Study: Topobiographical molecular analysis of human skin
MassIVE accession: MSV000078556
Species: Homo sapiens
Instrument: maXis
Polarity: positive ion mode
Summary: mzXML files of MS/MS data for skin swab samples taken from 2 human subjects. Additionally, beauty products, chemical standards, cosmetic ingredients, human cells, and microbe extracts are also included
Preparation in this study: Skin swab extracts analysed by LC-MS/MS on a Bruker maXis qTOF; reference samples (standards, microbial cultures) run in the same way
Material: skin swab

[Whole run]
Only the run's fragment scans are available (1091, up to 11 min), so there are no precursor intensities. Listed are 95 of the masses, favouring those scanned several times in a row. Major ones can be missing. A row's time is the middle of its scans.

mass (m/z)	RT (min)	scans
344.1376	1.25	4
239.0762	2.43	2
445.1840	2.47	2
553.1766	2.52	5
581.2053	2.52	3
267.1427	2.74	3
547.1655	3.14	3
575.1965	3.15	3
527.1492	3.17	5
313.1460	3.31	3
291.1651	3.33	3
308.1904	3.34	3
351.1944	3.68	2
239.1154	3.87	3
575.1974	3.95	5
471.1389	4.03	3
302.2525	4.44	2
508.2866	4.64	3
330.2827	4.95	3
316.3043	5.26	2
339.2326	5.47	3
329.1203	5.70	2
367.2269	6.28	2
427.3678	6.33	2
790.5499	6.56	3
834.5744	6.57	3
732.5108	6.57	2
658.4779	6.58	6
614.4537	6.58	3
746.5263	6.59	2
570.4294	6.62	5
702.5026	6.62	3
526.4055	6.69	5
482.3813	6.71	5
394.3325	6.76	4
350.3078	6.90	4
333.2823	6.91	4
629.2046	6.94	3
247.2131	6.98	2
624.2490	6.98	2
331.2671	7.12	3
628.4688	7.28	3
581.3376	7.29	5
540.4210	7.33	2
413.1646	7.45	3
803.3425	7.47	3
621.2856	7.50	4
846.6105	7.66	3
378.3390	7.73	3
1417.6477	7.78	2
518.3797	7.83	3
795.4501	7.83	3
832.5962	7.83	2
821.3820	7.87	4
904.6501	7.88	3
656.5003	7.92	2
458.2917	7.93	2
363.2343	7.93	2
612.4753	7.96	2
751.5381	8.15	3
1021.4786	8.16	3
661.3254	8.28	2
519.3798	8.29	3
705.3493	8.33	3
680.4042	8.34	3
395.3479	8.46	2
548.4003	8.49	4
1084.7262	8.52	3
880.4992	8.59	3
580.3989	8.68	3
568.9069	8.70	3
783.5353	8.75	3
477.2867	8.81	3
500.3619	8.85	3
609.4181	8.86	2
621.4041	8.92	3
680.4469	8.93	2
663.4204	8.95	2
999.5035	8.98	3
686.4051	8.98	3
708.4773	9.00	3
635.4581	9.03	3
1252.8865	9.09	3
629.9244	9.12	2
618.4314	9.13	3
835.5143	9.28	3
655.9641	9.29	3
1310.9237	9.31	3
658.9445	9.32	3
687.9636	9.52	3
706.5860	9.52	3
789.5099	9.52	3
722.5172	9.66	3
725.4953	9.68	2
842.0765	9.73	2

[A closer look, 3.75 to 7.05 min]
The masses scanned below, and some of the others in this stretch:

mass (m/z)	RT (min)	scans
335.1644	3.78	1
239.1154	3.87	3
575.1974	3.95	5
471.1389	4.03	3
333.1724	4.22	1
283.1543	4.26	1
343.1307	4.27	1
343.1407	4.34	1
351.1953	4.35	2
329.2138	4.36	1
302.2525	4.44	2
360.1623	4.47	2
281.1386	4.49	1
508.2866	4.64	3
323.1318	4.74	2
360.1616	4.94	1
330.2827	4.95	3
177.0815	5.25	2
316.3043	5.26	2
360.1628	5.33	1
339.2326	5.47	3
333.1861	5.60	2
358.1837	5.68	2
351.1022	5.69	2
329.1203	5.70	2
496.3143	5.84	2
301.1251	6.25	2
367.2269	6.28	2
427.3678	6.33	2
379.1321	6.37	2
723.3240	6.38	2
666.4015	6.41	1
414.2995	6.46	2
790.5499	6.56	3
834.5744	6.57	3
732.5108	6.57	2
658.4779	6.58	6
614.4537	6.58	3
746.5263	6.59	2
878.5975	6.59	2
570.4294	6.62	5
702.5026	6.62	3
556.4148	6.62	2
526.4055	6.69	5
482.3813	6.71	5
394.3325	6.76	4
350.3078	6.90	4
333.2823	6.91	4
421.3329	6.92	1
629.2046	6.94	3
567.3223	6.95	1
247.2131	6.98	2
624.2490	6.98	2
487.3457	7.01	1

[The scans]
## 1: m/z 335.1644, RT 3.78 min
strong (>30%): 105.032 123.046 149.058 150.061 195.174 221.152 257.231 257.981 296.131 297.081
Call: Ion formula probably C20H24NaO3+. This ion alone may not settle the call.

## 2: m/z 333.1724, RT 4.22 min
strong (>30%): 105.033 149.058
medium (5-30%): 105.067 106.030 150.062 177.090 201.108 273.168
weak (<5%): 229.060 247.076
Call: Ion formula probably C19H25O5+. This ion alone may not settle the call. Estimated probability 0.62.
Peak assignments:
  105.033: C7H5O+
  105.067: C8H9+
  149.058: C9H9O2+
  177.090: C11H13O2+

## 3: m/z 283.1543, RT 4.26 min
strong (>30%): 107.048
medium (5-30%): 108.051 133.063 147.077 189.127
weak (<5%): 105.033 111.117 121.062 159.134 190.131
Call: Ion formula probably C15H23O5+. Estimated probability 0.61.
Peak assignments:
  107.048: C7H7O+
  133.063: C9H9O+
  189.127: C13H17O+

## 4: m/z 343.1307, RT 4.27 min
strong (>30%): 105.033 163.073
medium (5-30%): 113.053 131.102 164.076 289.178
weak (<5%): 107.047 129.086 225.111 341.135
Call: Ion formula probably C13H24N2NaO5S+. The call may need more than this one scan. Estimated probability 0.55.
Peak assignments:
  105.033: C7H5O+

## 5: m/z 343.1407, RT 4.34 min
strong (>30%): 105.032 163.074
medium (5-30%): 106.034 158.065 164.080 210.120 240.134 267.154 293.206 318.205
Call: Ion formula probably C16H23O8+. This ion alone may not settle the call. Estimated probability 0.54.
Peak assignments:
  105.032: C7H5O+
  163.074: C10H11O2+

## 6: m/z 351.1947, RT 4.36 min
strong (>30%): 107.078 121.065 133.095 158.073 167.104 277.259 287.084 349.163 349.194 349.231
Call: Ion formula probably C21H28NaO3+. This ion alone may not settle the call.

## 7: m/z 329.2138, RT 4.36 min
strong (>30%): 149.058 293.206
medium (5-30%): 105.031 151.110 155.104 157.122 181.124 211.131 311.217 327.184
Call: Ion formula probably C21H29O3+. This scan alone may not settle the call. Estimated probability 0.67.
Peak assignments:
  105.031: C7H5O+
  149.058: C9H9O2+
  151.110: C10H15O+
  155.104: C9H15O2+
  157.122: C9H17O2+
  211.131: C12H19O3+

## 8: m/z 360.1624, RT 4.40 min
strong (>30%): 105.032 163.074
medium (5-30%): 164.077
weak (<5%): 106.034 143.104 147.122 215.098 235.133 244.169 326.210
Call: Ion C16H26NO8+, likely [M+NH4]+ of C16H22O8; structure open. This scan alone may not settle the call. Estimated probability 0.76.
Peak assignments:
  105.032: C7H5O+
  163.074: C10H11O2+
  235.133: C14H19O3+

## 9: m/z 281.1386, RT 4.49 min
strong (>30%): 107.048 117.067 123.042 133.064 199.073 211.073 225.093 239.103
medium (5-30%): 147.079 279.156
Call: Ion formula probably C15H21O5+. Estimated probability 0.54.
Peak assignments:
  107.048: C7H7O+
  123.042: C7H7O2+
  133.064: C9H9O+
  147.079: C10H11O+
  199.073: C13H11O2+
  211.073: C14H11O2+

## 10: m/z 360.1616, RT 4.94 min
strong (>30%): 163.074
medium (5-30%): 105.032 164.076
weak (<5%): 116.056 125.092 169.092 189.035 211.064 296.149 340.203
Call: Ion formula probably C16H26NO8+. This scan alone may not settle the call. Estimated probability 0.63.
Peak assignments:
  105.032: C7H5O+
  163.074: C10H11O2+

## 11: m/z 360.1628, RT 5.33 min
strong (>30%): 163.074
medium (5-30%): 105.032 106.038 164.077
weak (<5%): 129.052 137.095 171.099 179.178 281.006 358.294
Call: Ion C16H26NO8+, likely [M+NH4]+ of C16H22O8; structure open. This scan alone may not settle the call. Estimated probability 0.72.
Peak assignments:
  105.032: C7H5O+
  137.095: C9H13O+
  163.074: C10H11O2+

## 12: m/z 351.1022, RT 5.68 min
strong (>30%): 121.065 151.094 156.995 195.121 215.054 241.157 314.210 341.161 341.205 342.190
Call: Ion formula probably C16H16N4NaO4+. This ion alone may not settle the call.

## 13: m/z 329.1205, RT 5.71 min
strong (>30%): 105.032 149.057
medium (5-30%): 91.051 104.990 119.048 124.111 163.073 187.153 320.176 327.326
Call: Ion C16H17N4O4+, likely [M+H]+ of C16H16N4O4; structure open. This scan alone may not settle the call. Estimated probability 0.75.
Peak assignments:
  91.051: C2H7N2O2+
  105.032: C7H5O+
  119.048: C8H7O+
  163.073: C10H11O2+

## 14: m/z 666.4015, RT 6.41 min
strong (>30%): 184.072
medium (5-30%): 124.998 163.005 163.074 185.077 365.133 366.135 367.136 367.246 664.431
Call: A weak lead: PC 24:2;O3, C32H60NO11P, [M+H]+. Estimated probability 0.54.
Peak assignments:
  124.998: C2H6O4P+
  163.074: C10H11O2+
  184.072: C5H15NO4P+
  367.136: C11H28O11P+
  367.246: C21H35O5+

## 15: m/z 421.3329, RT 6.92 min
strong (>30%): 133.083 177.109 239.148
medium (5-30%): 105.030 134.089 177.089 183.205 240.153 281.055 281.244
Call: Ion formula probably C26H45O4+. This scan alone may not settle the call. Much of the strong signal is not assigned to this ion.

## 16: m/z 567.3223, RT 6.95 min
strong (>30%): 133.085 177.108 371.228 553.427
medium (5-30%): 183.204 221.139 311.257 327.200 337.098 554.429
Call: Ion formula probably C25H52NaO10S+. This scan alone may not settle the call. Estimated probability 0.56.
Peak assignments:
  133.085: C6H13O3+
  221.139: C10H21O5+
  327.200: C14H31O8+
  371.228: C16H35O9+
Possible structures for C25H52O10S [M+Na]+ (probability):
  34% CCCCCCCCCCCCCOCCOCCOCCOCCOCCOCCOS(=O)(=O)O
  66% something else

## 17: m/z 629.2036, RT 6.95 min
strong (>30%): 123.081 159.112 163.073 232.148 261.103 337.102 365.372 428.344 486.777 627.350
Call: Ion formula probably C26H38NaO16+. This ion alone may not settle the call.

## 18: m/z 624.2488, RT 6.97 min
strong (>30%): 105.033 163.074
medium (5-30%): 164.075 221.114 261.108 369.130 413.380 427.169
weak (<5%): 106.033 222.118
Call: Ion formula probably C26H42NO16+. This scan alone may not settle the call. Estimated probability 0.79.
Peak assignments:
  105.033: C7H5O+
  163.074: C10H11O2+
  221.114: C13H17O3+
  261.108: C15H17O4+
  427.169: C24H27O7+

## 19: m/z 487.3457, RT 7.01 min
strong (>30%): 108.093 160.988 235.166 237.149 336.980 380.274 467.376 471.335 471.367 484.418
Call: Ion formula probably C30H47O5+. This scan alone may not settle the call.

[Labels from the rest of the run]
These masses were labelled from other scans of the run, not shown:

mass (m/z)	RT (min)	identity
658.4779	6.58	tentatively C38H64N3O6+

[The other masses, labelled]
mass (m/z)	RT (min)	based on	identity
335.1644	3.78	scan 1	tentatively C20H24NaO3+
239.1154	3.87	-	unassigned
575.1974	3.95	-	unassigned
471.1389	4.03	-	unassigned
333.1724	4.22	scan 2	tentatively C19H25O5+
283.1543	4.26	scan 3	tentatively C15H23O5+
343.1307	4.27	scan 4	tentatively C13H24N2NaO5S+
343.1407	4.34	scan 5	tentatively C16H23O8+
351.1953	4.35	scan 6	tentatively C21H28NaO3+
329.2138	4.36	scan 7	tentatively C21H29O3+
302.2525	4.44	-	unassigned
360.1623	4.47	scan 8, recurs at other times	probably C16H22O8 [M+NH4]+ (perhaps background, or a peak's tail)
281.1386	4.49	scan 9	tentatively C15H21O5+
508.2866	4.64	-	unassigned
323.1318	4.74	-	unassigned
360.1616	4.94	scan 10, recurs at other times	tentatively C16H26NO8+ (perhaps background, or a peak's tail)
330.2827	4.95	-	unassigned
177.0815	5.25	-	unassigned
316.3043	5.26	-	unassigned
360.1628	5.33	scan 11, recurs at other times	probably C16H22O8 [M+NH4]+ (perhaps background, or a peak's tail)
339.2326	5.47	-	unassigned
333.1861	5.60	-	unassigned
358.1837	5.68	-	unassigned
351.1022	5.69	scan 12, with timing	probably [M+Na]+ of the molecule that gives 329.1203 (C16H16N4O4)
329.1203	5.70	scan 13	probably C16H16N4O4 [M+H]+
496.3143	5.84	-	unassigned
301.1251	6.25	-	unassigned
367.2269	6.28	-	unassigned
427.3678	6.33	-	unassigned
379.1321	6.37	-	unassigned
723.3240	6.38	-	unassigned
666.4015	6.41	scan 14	tentatively PC 24:2;O3, C32H60NO11P [M+H]+
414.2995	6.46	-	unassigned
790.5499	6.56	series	likely a PEG-type polymer or detergent, one of a series with steps of C2H4O
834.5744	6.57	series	likely a PEG-type polymer or detergent, one of a series with steps of C2H4O
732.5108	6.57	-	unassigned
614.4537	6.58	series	likely a PEG-type polymer or detergent, one of a series with steps of C2H4O
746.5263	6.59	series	likely a PEG-type polymer or detergent, one of a series with steps of C2H4O
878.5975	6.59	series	likely a PEG-type polymer or detergent, one of a series with steps of C2H4O
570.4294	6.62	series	likely a PEG-type polymer or detergent, one of a series with steps of C2H4O
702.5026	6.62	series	likely a PEG-type polymer or detergent, one of a series with steps of C2H4O
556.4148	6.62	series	likely a PEG-type polymer or detergent, one of a series with steps of C2H4O
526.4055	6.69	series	likely a PEG-type polymer or detergent, one of a series with steps of C2H4O
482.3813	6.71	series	likely a PEG-type polymer or detergent, one of a series with steps of C2H4O
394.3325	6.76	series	likely a PEG-type polymer or detergent, one of a series with steps of C2H4O
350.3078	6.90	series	likely a PEG-type polymer or detergent, one of a series with steps of C2H4O
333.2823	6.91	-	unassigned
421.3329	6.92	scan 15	tentatively C26H45O4+ (the spectrum may be mixed)
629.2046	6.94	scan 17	tentatively C26H38NaO16+
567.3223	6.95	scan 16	tentatively C25H52NaO10S+
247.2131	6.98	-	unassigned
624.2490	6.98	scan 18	tentatively C26H42NO16+
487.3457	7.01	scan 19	tentatively C30H47O5+

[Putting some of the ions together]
- At 5.70 min, 2 masses probably come from one molecule, C16H16N4O4: 329.1203 [M+H]+ and 351.1022 [M+Na]+.